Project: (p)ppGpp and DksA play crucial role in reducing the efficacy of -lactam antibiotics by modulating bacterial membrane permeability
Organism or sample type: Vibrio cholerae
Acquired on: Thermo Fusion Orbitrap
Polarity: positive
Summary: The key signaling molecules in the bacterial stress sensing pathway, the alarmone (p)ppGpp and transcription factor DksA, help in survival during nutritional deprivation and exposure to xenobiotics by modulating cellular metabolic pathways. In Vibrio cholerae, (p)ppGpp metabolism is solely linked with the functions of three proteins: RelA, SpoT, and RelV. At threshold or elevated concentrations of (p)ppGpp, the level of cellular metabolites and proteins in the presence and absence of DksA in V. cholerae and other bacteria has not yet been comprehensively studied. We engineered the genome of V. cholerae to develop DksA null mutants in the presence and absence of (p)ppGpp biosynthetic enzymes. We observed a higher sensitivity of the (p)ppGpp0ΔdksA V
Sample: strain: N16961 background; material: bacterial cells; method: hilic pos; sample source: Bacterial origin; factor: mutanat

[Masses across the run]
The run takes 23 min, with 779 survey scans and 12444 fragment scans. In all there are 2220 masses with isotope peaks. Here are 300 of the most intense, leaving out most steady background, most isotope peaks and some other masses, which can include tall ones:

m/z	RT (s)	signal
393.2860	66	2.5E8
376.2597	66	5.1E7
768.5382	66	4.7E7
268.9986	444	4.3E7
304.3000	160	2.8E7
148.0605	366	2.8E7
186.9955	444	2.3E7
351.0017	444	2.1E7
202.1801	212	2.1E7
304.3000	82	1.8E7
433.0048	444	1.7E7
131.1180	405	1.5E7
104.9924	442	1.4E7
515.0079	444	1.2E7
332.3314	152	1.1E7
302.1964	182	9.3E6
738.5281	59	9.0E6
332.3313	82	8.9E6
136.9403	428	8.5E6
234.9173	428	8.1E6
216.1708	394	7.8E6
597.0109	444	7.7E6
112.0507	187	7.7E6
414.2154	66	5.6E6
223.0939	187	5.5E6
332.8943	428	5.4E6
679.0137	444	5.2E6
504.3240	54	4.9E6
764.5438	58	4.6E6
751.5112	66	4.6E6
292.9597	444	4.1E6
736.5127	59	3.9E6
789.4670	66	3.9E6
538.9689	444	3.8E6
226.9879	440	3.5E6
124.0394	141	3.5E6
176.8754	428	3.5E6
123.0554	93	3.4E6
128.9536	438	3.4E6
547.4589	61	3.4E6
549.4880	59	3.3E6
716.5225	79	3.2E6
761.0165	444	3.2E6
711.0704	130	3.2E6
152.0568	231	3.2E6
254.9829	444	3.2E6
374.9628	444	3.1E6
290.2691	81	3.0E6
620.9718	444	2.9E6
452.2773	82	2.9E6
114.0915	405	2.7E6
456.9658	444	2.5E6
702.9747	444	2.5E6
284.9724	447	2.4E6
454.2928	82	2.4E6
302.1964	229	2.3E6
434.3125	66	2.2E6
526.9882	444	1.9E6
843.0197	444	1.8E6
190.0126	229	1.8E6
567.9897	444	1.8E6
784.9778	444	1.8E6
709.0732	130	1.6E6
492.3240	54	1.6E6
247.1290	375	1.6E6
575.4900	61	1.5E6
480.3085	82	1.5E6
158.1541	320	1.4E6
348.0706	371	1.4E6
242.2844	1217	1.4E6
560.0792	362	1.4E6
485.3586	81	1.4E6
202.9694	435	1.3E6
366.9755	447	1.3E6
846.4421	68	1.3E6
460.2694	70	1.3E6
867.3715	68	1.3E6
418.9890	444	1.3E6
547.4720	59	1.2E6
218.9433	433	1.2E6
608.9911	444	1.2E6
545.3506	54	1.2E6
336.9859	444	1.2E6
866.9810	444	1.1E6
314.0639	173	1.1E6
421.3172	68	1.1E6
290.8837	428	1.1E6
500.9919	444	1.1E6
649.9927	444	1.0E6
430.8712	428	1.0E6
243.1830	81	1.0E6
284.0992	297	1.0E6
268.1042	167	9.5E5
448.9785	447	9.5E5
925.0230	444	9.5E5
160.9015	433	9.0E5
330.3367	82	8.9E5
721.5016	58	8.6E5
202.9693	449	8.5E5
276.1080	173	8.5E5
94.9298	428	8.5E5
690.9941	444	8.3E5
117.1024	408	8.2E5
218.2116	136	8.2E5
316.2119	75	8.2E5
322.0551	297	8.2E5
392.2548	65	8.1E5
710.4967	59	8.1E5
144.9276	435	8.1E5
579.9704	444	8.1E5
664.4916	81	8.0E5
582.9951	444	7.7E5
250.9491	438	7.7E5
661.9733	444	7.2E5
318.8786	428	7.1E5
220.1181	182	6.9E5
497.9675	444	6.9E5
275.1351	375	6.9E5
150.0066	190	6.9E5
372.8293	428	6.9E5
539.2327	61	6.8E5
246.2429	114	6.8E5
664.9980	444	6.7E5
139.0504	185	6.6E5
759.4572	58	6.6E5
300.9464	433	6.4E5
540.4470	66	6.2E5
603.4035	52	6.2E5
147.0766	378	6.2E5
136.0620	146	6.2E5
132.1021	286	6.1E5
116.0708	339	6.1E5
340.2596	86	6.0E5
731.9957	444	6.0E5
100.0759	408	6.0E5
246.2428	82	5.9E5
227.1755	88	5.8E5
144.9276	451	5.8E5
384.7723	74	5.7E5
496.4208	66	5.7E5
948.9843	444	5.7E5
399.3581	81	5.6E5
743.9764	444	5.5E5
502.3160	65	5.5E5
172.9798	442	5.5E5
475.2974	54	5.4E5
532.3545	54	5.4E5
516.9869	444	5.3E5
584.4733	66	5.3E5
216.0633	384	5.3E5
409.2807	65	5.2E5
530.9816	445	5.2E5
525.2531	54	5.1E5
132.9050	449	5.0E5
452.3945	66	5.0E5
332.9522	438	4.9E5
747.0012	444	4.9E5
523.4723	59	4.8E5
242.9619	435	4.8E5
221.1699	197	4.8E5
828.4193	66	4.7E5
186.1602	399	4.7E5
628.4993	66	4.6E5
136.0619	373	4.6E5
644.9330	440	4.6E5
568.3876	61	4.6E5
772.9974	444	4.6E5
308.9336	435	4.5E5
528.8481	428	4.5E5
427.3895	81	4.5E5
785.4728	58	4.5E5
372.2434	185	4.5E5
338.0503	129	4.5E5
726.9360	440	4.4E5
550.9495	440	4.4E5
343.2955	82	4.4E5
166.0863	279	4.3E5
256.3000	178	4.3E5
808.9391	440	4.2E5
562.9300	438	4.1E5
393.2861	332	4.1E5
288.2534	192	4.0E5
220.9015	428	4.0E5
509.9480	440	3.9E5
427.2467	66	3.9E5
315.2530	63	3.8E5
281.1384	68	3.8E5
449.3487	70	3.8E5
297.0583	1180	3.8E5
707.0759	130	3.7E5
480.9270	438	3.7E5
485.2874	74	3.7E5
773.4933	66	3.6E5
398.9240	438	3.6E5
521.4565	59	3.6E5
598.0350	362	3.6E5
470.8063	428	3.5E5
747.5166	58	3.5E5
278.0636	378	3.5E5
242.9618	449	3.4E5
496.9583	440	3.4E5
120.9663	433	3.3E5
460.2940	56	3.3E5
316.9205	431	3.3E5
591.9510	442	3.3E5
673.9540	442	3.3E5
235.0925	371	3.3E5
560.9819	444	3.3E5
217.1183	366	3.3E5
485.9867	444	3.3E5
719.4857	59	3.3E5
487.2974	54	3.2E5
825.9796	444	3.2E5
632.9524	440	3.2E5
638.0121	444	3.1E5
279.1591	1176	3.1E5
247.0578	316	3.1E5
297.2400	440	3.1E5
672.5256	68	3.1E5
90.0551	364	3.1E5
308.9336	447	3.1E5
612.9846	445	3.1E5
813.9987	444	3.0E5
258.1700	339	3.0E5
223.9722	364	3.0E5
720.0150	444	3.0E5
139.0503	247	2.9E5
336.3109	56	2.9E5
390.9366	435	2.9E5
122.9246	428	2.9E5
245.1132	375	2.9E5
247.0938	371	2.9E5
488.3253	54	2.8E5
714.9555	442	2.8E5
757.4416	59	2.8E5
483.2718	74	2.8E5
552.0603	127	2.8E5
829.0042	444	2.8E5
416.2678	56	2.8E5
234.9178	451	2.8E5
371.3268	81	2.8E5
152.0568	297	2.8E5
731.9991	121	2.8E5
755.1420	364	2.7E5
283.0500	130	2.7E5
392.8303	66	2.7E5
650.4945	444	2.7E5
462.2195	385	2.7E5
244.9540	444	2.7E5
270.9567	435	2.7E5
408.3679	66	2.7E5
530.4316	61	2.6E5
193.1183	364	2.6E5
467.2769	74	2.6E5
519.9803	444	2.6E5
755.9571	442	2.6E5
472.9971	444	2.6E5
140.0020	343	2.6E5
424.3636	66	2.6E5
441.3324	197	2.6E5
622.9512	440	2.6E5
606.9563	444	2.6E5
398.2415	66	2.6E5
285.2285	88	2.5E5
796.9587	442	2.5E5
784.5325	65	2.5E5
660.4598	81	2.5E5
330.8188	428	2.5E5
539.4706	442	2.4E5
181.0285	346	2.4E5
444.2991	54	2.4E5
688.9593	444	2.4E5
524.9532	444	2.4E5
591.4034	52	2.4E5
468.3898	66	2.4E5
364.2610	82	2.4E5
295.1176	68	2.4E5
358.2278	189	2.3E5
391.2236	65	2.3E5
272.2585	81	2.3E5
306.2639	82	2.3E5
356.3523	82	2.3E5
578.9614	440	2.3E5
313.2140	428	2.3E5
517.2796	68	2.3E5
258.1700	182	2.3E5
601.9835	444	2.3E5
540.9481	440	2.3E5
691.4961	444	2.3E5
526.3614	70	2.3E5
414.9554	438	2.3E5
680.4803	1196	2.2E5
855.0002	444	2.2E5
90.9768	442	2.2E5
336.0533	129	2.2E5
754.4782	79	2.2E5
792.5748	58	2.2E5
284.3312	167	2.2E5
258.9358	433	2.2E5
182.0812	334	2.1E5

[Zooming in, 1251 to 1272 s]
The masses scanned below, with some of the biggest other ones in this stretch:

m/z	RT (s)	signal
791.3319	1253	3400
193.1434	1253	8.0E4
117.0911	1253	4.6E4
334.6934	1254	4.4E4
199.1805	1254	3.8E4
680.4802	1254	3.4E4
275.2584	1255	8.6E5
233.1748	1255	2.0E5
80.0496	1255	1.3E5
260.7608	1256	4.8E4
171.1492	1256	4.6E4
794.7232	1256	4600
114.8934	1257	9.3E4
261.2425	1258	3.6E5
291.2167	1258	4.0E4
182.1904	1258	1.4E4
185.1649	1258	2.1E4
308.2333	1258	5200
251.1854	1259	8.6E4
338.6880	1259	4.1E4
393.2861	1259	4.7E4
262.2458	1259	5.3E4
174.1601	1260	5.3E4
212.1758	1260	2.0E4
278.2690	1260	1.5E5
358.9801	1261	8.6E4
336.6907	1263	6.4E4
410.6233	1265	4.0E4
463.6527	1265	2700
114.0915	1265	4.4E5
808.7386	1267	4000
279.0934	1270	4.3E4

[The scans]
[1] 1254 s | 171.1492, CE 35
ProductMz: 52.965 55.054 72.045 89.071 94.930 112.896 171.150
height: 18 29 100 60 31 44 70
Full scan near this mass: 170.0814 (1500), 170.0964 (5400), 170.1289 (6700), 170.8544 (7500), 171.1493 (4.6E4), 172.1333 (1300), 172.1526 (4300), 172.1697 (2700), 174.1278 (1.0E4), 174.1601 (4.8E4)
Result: Tentatively 3-Cyclohexyl-1,1-dimethylurea, CN(C)C(=O)NC1CCCCC1 (C9H18N2O, [M+H]+). Confidence 0.60.
Peak assignments:
- 171.150: C9H19N2O+ precursor
- 89.071: C3H9N2O+ loss of C6H10
- 72.045: C3H6NO+ loss of C6H13N
- 55.054: C4H7+ loss of C5H12N2O
Chance of each structure for C9H18N2O [M+H]+:
- 3-Cyclohexyl-1,1-dimethylurea, CN(C)C(=O)NC1CCCCC1, p=60%
- N,N,4,4,6-pentamethyl-5,6-dihydro-1,3-oxazin-2-amine, CC1CC(C)(C)N=C(N(C)C)O1, p=5%
- something else, p=35%

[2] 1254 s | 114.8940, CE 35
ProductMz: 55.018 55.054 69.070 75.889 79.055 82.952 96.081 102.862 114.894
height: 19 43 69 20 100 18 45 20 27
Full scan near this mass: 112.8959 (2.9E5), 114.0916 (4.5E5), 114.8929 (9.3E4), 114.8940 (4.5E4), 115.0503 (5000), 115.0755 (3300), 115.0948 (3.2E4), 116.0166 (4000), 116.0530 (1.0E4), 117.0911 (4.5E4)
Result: No confident match or formula.

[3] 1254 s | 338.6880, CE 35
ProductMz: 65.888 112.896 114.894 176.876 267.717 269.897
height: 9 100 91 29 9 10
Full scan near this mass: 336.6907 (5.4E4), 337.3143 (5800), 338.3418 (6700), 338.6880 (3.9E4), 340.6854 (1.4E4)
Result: Likely inorganic or metal-containing ion. This scan alone may not settle the call. Confidence 0.78.

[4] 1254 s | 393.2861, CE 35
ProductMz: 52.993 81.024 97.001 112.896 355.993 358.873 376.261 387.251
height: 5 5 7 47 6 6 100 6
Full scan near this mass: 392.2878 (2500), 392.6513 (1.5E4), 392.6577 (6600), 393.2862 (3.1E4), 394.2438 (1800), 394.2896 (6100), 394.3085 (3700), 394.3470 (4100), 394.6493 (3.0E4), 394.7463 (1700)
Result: Tentatively CC(C)(C)C(=O)Nc1cc(NC(=O)C(C)(C)C)cc(NC(=O)C(C)(C)C)c1 (C21H33N3O3, [M+NH4]+). This scan alone may not settle the call. Confidence 0.56.
Peak assignments:
- 376.261: C21H34N3O3+ loss of NH3
Chance of each structure for C21H33N3O3 [M+NH4]+:
- CC(C)(C)C(=O)Nc1cc(NC(=O)C(C)(C)C)cc(NC(=O)C(C)(C)C)c1, p=56%
- something else, p=44%

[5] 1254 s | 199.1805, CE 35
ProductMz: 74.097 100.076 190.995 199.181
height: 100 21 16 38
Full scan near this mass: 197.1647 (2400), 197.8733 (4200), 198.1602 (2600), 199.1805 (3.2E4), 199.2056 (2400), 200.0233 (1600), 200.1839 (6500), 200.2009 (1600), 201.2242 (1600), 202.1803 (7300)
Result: Ion C11H23N2O+, likely [M+H]+ of C11H22N2O; structure open. Confidence 0.82.
Peak assignments:
- 199.181: C11H23N2O+ precursor
- 100.076: C5H10NO+ loss of C6H13N
- 74.097: C4H12N+ loss of C7H11NO
Chance of each structure for C11H22N2O [M+H]+:
- 3-cyclohexyl-1,1-diethylurea, CCN(CC)C(=O)NC1CCCCC1, p=44%
- something else, p=56%

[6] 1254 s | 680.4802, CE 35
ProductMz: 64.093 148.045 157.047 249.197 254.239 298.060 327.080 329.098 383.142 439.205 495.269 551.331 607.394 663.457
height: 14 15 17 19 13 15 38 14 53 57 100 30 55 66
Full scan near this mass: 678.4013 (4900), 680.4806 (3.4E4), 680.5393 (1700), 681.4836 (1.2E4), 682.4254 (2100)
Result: Tentatively Tris(2,4-di-tert-butylphenyl)phosphate, CC(C)(C)c1ccc(OP(=O)(Oc2ccc(C(C)(C)C)cc2C(C)(C)C)Oc2ccc(C(C)(C)C)cc2C(C)(C)C)c(C(C)(C)C)c1 (C42H63O4P, [M+NH4]+). Confidence 0.50.
Peak assignments:
- 663.457: C42H64O4P+ loss of NH3
- 607.394: C38H56O4P+ loss of C4H11N
- 551.331: C34H48O4P+ loss of C8H19N
- 495.269: C30H40O4P+ loss of C12H27N
- 439.205: C26H32O4P+
- 383.142: C22H24O4P+
- 327.080: C18H16O4P+
Chance of each structure for C42H63O4P [M+NH4]+:
- Tris(2,4-di-tert-butylphenyl)phosphate, CC(C)(C)c1ccc(OP(=O)(Oc2ccc(C(C)(C)C)cc2C(C)(C)C)Oc2ccc(C(C)(C)C)cc2C(C)(C)C)c(C(C)(C)C)c1, p=50%
- something else, p=50%

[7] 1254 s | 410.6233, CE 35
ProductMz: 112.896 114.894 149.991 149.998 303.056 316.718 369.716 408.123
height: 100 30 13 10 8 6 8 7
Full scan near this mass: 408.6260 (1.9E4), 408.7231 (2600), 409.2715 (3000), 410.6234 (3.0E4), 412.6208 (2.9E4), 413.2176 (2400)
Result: Likely inorganic or metal-containing ion. This scan alone may not settle the call. Confidence 0.78.

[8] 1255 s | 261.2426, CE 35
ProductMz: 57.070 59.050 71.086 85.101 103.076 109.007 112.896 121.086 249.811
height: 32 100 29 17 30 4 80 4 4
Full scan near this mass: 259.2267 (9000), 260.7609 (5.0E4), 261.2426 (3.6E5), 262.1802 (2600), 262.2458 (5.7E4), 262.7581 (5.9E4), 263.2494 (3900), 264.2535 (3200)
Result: Ion C15H33O3+, likely [M+H]+ of C15H32O3; structure open. Confidence 0.97.
Peak assignments:
- 121.086: C5H13O3+ loss of C10H20
- 103.076: C5H11O2+ loss of C10H22O
- 85.101: C6H13+ loss of C9H20O3
- 71.086: C5H11+ loss of C10H22O3
- 59.050: C3H7O+
- 57.070: C4H9+
Chance of each structure for C15H32O3 [M+H]+:
- 1-[2-(2-methoxyethoxy)ethoxy]decane, CCCCCCCCCCOCCOCCOC, p=45%
- something else, p=55%

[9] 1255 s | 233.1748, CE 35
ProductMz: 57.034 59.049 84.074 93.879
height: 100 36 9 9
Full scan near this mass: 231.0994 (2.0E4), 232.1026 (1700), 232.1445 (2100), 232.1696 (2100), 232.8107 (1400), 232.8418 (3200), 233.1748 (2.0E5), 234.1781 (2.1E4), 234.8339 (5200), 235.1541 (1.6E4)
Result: Ion formula C12H25O4+; adduct and structure open. Confidence 0.97.
Peak assignments:
- 59.049: C3H7O+ loss of C9H18O3
- 57.034: C3H5O+ loss of C9H20O3
Chance of each structure:
- CC=COC(C)COCC(C)OCC(C)O as [M+H]+ (in silico), p=7%
- CC=COCC(C)OCC(C)OCC(C)O as [M+H]+, p=5%
- Tetrapropylene glycol, CC(O)COC(C)COC(C)COC(C)CO as [M+H-H2O]+, p=5%
- 3-[3-(3-prop-2-enoxypropoxy)propoxy]propan-1-ol, C=CCOCCCOCCCOCCCO as [M+H]+, p=4%
- something else, p=79%

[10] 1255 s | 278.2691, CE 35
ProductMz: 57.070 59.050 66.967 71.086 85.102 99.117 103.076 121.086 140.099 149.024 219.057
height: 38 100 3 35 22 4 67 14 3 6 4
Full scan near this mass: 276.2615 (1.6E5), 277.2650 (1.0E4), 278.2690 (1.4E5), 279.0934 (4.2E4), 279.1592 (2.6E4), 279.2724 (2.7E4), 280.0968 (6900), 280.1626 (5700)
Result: Tentatively 1-[2-(2-methoxyethoxy)ethoxy]decane, CCCCCCCCCCOCCOCCOC or a related isomer (C15H32O3, [M+NH4]+). Confidence 0.52.
Peak assignments:
- 121.086: C5H13O3+ loss of C10H23N
- 103.076: C5H11O2+
- 99.117: C7H15+
- 85.102: C6H13+
- 71.086: C5H11+
- 59.050: C3H7O+
- 57.070: C4H9+

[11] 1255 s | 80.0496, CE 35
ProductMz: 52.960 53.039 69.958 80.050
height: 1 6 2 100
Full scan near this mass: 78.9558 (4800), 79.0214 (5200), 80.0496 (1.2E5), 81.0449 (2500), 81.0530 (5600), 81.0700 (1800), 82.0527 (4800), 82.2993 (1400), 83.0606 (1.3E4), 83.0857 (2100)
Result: Ion formula C5H6N+; adduct and structure open. Confidence 1.00.
Peak assignments:
- 80.050: C5H6N+ precursor
- 53.039: C4H5+ loss of HCN

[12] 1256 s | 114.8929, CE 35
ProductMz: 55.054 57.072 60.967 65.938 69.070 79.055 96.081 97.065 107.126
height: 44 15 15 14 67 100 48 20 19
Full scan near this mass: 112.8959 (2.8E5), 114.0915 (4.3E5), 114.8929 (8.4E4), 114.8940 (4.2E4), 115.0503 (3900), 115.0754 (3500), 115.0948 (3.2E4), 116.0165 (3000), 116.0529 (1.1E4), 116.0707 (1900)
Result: Not annotated. The spectrum may be mixed.

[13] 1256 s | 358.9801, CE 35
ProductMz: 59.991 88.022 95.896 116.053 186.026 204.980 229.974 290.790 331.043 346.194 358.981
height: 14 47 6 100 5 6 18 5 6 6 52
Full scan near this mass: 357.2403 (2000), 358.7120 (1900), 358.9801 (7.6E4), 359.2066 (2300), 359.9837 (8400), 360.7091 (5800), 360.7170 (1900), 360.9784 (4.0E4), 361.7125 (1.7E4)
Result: Probably not a sample metabolite as such: aluminium adduct ion, AlC15H8O7S+. Confidence 0.62.

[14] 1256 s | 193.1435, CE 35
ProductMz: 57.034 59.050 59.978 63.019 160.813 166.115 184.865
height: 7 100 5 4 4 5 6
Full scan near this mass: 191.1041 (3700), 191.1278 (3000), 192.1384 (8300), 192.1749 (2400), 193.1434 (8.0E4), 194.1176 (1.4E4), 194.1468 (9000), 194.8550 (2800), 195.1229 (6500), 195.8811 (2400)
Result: Ion formula C9H21O4+; adduct and structure open. Confidence 0.94.
Peak assignments:
- 59.050: C3H7O+ loss of C6H14O3
- 57.034: C3H5O+
Chance of each structure for C9H20O4 [M+H]+:
- 2-[2-(2-hydroxypropoxy)propoxy]propan-1-ol, CC(O)COC(C)COC(C)CO, p=20%
- CC(CO)OCCCOCCCO (in silico), p=4%
- 2-[2-(1-hydroxypropan-2-yloxy)propoxy]propan-1-ol, CC(CO)OCC(C)OC(C)CO, p=3%
- CCOCCC(OCC)OCCO (in silico), p=3%
- something else, p=70%

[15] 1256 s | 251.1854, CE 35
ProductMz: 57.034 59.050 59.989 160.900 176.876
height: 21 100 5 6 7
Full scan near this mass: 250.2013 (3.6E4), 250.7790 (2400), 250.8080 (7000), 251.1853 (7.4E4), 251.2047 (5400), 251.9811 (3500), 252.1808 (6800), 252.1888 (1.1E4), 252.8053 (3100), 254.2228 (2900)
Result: Tentatively Tetrapropylene glycol, CC(O)COC(C)COC(C)COC(C)CO (C12H26O5, [M+H]+). Confidence 0.53.
Peak assignments:
- 59.050: C3H7O+ loss of C9H20O4
- 57.034: C3H5O+
Chance of each structure for C12H26O5 [M+H]+:
- Tetrapropylene glycol, CC(O)COC(C)COC(C)COC(C)CO, p=53%
- CC(O)COC(C)COCC(C)OCC(C)O, p=6%
- 1-[2-[2-(2-hydroxypropoxy)propoxy]propoxy]propan-2-ol, CC(O)COCC(C)OCC(C)OCC(C)O, p=5%
- CC(O)COCC(C)OC(C)COCC(C)O, p=5%
- 3-[3-[3-(3-hydroxypropoxy)propoxy]propoxy]propan-1-ol, OCCCOCCCOCCCOCCCO, p=5%
- something else, p=26%

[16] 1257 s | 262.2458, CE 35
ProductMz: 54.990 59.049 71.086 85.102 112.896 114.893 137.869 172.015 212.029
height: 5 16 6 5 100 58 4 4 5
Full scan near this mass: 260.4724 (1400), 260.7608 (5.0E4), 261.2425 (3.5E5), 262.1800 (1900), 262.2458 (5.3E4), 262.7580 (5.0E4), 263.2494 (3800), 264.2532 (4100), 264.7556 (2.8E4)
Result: Ion formula C15H33O3+; adduct and structure open. The selected precursor is its M+1 isotope peak.

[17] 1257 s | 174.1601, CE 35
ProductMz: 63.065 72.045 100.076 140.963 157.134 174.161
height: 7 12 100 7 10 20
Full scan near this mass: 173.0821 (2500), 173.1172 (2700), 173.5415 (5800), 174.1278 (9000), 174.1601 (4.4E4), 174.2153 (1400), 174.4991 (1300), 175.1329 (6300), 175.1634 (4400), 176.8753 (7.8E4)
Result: Ion C8H20N3O+, likely [M+H]+ of C8H19N3O; structure open. Confidence 0.98. Class: Carboxylic acids and derivatives.
Peak assignments:
- 174.161: C8H20N3O+ precursor
- 157.134: C8H17N2O+ loss of NH3
- 100.076: C5H10NO+ loss of C3H10N2
- 72.045: C3H6NO+ loss of C5H14N2
Chance of each structure for C8H19N3O [M+H]+:
- N-[3-(3-aminopropylamino)propyl]acetamide, CC(=O)NCCCNCCCN, p=27%
- something else, p=73%

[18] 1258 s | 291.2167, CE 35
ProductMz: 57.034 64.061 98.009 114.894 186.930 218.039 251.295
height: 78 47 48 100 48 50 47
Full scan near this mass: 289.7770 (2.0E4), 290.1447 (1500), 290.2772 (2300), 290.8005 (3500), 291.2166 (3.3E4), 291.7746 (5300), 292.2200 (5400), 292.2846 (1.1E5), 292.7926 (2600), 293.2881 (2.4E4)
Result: Ion formula probably C15H31O5+. This scan alone may not settle the call. Some main peaks are unassigned, so the spectrum may be mixed.

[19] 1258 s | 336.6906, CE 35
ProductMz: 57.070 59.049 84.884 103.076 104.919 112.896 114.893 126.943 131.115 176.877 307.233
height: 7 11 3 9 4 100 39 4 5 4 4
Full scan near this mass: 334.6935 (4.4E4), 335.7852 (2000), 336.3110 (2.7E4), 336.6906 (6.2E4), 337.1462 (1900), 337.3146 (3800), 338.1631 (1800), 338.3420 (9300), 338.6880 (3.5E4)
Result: Likely inorganic or metal-containing ion. Confidence 0.80.

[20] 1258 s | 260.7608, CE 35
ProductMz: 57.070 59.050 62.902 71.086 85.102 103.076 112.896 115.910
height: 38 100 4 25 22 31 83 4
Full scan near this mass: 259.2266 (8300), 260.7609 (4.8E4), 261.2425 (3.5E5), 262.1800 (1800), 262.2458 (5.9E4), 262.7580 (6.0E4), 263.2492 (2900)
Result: Unassigned. The spectrum may be mixed.

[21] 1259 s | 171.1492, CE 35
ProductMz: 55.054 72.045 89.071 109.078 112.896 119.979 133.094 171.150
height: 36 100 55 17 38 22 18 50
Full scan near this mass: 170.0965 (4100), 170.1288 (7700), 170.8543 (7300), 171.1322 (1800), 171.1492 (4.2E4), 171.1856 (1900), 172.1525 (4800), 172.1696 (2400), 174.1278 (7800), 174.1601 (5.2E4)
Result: Ion C9H19N2O+, likely [M+H]+ of C9H18N2O; structure open. Confidence 0.94.
Peak assignments:
- 171.150: C9H19N2O+ precursor
- 109.078: C6H9N2+
- 89.071: C3H9N2O+ loss of C6H10
- 72.045: C3H6NO+ loss of C6H13N
- 55.054: C4H7+ loss of C5H12N2O
Chance of each structure for C9H18N2O [M+H]+:
- 3-Cyclohexyl-1,1-dimethylurea, CN(C)C(=O)NC1CCCCC1, p=25%
- something else, p=75%

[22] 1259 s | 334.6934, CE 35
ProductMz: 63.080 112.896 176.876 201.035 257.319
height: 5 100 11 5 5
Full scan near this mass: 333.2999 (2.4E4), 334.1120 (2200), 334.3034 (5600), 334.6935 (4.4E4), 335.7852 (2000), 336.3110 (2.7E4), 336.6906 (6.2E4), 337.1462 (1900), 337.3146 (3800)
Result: Likely inorganic or metal-containing ion. Confidence 0.65.

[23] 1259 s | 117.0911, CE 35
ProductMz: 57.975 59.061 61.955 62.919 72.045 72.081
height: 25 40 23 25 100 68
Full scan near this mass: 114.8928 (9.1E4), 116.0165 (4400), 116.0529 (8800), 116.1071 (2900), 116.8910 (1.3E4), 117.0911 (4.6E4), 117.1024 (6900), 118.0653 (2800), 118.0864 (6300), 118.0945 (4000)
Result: Ion formula probably C6H13O2+. Some main peaks are unassigned, so the spectrum may be mixed.

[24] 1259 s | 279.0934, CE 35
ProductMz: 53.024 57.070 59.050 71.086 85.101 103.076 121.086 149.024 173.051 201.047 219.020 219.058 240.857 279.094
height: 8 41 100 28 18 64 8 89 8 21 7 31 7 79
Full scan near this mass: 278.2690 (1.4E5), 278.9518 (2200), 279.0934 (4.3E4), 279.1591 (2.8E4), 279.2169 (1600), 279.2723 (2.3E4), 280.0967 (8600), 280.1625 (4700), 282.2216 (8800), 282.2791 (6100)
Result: Ion formula probably C18H16OP+. The spectrum may be mixed.

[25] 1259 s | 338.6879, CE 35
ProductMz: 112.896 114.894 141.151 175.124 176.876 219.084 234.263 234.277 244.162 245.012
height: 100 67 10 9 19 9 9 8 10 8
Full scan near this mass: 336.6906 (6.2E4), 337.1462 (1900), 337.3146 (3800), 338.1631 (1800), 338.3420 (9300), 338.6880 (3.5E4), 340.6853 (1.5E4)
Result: Likely inorganic or metal-containing ion. This scan alone may not settle the call. Confidence 0.78.

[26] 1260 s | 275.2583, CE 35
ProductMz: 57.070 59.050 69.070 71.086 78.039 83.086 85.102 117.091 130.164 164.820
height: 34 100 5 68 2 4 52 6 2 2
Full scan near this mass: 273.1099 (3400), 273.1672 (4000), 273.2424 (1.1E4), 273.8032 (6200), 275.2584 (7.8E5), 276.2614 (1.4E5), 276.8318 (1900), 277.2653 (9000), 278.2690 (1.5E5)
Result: Ion C16H35O3+, likely [M+H]+ of C16H34O3; structure open. Confidence 0.99.
Peak assignments:
- 117.091: C6H13O2+ loss of C10H22O
- 85.102: C6H13+ loss of C10H22O3
- 83.086: C6H11+
- 71.086: C5H11+
- 69.070: C5H9+
- 59.050: C3H7O+
- 57.070: C4H9+
Chance of each structure for C16H34O3 [M+H]+:
- 1-(1-decoxypropan-2-yloxy)propan-2-ol, CCCCCCCCCCOCC(C)OCC(C)O, p=11%
- CC(C)CCCC(C)CCOCC(C)OCC(C)O (in silico), p=8%
- something else, p=81%

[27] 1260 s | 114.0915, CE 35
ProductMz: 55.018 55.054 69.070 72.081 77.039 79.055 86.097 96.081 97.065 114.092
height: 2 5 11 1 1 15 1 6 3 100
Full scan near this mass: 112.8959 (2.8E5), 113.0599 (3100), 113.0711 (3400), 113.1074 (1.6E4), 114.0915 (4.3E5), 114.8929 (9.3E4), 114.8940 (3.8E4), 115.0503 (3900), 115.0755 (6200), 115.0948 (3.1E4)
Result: Ion formula C6H12NO+; adduct and structure open. Confidence 1.00.
Peak assignments:
- 114.092: C6H12NO+ precursor
- 97.065: C6H9O+ loss of NH3
- 96.081: C6H10N+ loss of H2O
- 86.097: C5H12N+ loss of CO
- 79.055: C6H7+ loss of H2O + NH3
- 72.081: C4H10N+ loss of C2H2O
- 69.070: C5H9+ loss of CH3NO
- 55.054: C4H7+ loss of C2H5NO
- 55.018: C3H3O+ loss of C3H9N

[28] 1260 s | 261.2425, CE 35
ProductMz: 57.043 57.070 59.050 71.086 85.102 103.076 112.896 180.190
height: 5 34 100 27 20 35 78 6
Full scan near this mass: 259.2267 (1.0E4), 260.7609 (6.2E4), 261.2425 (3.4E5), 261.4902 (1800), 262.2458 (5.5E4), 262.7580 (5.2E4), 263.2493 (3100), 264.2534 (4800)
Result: Ion C15H33O3+, likely [M+H]+ of C15H32O3; structure open. Confidence 0.97.
Peak assignments:
- 103.076: C5H11O2+ loss of C10H22O
- 85.102: C6H13+ loss of C9H20O3
- 71.086: C5H11+ loss of C10H22O3
- 59.050: C3H7O+
- 57.070: C4H9+
Chance of each structure for C15H32O3 [M+H]+:
- 1-[2-(2-methoxyethoxy)ethoxy]decane, CCCCCCCCCCOCCOCCOC, p=45%
- something else, p=55%

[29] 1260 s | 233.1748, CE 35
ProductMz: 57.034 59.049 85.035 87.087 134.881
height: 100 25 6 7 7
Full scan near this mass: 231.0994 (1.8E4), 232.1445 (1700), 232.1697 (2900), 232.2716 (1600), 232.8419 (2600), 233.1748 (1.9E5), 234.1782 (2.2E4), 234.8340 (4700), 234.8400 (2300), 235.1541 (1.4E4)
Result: Ion formula C12H25O4+; adduct and structure open. Confidence 0.96.
Peak assignments:
- 59.049: C3H7O+ loss of C9H18O3
- 57.034: C3H5O+ loss of C9H20O3
Chance of each structure:
- Tetrapropylene glycol, CC(O)COC(C)COC(C)COC(C)CO as [M+H-H2O]+, p=7%
- CC=COC(C)COCC(C)OCC(C)O as [M+H]+ (in silico), p=4%
- something else, p=89%

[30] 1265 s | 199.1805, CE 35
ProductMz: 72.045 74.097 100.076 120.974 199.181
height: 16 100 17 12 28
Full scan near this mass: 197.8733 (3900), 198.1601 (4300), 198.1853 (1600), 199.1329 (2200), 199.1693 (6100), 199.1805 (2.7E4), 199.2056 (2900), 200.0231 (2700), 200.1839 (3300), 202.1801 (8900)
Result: Ion C11H23N2O+, likely [M+H]+ of C11H22N2O; structure open. Confidence 0.94.
Peak assignments:
- 199.181: C11H23N2O+ precursor
- 100.076: C5H10NO+ loss of C6H13N
- 74.097: C4H12N+ loss of C7H11NO
- 72.045: C3H6NO+ loss of C8H17N
Chance of each structure for C11H22N2O [M+H]+:
- 3-cyclohexyl-1,1-diethylurea, CCN(CC)C(=O)NC1CCCCC1, p=20%
- something else, p=80%

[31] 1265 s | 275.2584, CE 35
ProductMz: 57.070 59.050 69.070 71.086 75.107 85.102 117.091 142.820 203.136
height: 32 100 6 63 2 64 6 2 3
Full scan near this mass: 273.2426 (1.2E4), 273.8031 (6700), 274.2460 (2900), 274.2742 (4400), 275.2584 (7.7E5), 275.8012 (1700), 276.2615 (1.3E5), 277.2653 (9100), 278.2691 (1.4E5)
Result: Ion C16H35O3+, likely [M+H]+ of C16H34O3; structure open. Confidence 0.99.
Peak assignments:
- 117.091: C6H13O2+ loss of C10H22O
- 85.102: C6H13+ loss of C10H22O3
- 71.086: C5H11+
- 69.070: C5H9+
- 59.050: C3H7O+
- 57.070: C4H9+
Chance of each structure for C16H34O3 [M+H]+:
- 1-(1-decoxypropan-2-yloxy)propan-2-ol, CCCCCCCCCCOCC(C)OCC(C)O, p=11%
- CC(C)CCCC(C)CCOCC(C)OCC(C)O (in silico), p=8%
- something else, p=81%

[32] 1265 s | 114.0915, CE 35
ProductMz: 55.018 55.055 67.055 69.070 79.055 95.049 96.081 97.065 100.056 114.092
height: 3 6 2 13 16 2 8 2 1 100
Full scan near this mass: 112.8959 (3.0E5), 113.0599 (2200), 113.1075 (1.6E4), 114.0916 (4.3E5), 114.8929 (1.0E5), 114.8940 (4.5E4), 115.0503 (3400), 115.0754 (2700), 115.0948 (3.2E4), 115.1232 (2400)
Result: Ion formula C6H12NO+; adduct and structure open. Confidence 1.00.
Peak assignments:
- 114.092: C6H12NO+ precursor
- 97.065: C6H9O+ loss of NH3
- 96.081: C6H10N+ loss of H2O
- 79.055: C6H7+ loss of H2O + NH3
- 69.070: C5H9+ loss of CH3NO
- 67.055: C5H7+ loss of CH5NO
- 55.055: C4H7+ loss of C2H5NO
- 55.018: C3H3O+ loss of C3H9N

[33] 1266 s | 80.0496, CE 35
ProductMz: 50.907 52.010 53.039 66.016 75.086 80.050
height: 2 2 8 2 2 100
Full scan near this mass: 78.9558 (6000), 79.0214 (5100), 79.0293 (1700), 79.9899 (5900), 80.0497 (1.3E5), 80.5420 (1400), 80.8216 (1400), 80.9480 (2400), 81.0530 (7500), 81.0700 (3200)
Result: Ion formula C5H6N+; adduct and structure open. Confidence 1.00.
Peak assignments:
- 80.050: C5H6N+ precursor
- 53.039: C4H5+ loss of HCN

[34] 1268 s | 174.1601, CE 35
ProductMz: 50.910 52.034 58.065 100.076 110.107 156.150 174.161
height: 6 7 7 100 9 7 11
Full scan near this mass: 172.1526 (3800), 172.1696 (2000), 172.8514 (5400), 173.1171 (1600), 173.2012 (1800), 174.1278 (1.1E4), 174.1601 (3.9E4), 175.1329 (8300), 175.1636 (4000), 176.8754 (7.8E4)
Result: Ion C8H20N3O+, likely [M+H]+ of C8H19N3O; structure open. Confidence 0.97.
Peak assignments:
- 174.161: C8H20N3O+ precursor
- 156.150: C8H18N3+ loss of H2O
- 100.076: C5H10NO+ loss of C3H10N2
- 58.065: C3H8N+ loss of C5H12N2O
Chance of each structure for C8H19N3O [M+H]+:
- N-[3-(3-aminopropylamino)propyl]acetamide, CC(=O)NCCCNCCCN, p=63%
- something else, p=37%

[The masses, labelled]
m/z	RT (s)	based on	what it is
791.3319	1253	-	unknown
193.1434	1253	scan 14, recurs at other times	C9H21O4+ (perhaps background, or a peak's tail)
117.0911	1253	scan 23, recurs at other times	tentatively C6H13O2+ (the spectrum may be mixed) (perhaps background, or a peak's tail)
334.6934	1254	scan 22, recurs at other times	probably an inorganic or metal-containing ion (perhaps background, or a peak's tail)
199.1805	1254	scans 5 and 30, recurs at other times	probably C11H22N2O [M+H]+ (perhaps background, or a peak's tail)
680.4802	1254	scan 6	tentatively Tris(2,4-di-tert-butylphenyl)phosphate, C42H63O4P [M+NH4]+, usually a lab contaminant
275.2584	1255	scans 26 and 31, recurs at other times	probably C16H34O3 [M+H]+ (perhaps background, or a peak's tail)
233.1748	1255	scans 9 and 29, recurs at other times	C12H25O4+ (perhaps background, or a peak's tail)
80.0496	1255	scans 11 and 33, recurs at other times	C5H6N+ (perhaps background, or a peak's tail)
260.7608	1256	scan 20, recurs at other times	unknown (perhaps background, or a peak's tail)
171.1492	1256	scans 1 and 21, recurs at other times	tentatively 3-Cyclohexyl-1,1-dimethylurea, C9H18N2O [M+H]+ (perhaps background, or a peak's tail)
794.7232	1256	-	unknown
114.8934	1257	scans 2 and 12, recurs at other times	unknown (perhaps background, or a peak's tail)
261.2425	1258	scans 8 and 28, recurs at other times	probably C15H32O3 [M+H]+ (perhaps background, or a peak's tail)
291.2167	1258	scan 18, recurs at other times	tentatively C15H31O5+ (the spectrum may be mixed) (perhaps background, or a peak's tail)
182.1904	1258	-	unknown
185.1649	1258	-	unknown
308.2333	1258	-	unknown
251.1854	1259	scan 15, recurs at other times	tentatively Tetrapropylene glycol, C12H26O5 [M+H]+, usually a lab contaminant (perhaps background, or a peak's tail)
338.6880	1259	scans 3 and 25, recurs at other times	probably an inorganic or metal-containing ion (perhaps background, or a peak's tail)
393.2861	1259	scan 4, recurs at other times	tentatively CC(C)(C)C(=O)Nc1cc(NC(=O)C(C)(C)C)cc(NC(=O)C(C)(C)C)c1, C21H33N3O3 [M+NH4]+, usually a lab contaminant (perhaps background, or a peak's tail)
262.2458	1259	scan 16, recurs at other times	perhaps an isotope peak of C15H33O3+ (perhaps background, or a peak's tail)
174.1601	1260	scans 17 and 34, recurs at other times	probably C8H19N3O [M+H]+ (perhaps background, or a peak's tail)
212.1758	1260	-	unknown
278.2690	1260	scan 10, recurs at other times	tentatively 1-[2-(2-methoxyethoxy)ethoxy]decane or an isomer, C15H32O3 [M+NH4]+, usually a lab contaminant (perhaps background, or a peak's tail)
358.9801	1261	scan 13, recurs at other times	probably an aluminium adduct ion (perhaps background, or a peak's tail)
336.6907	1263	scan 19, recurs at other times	probably an inorganic or metal-containing ion (perhaps background, or a peak's tail)
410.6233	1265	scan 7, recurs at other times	probably an inorganic or metal-containing ion (perhaps background, or a peak's tail)
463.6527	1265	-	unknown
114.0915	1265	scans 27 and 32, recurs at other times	C6H12NO+ (perhaps background, or a peak's tail)
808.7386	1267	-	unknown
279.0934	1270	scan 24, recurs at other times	tentatively C18H16OP+ (the spectrum may be mixed) (perhaps background, or a peak's tail)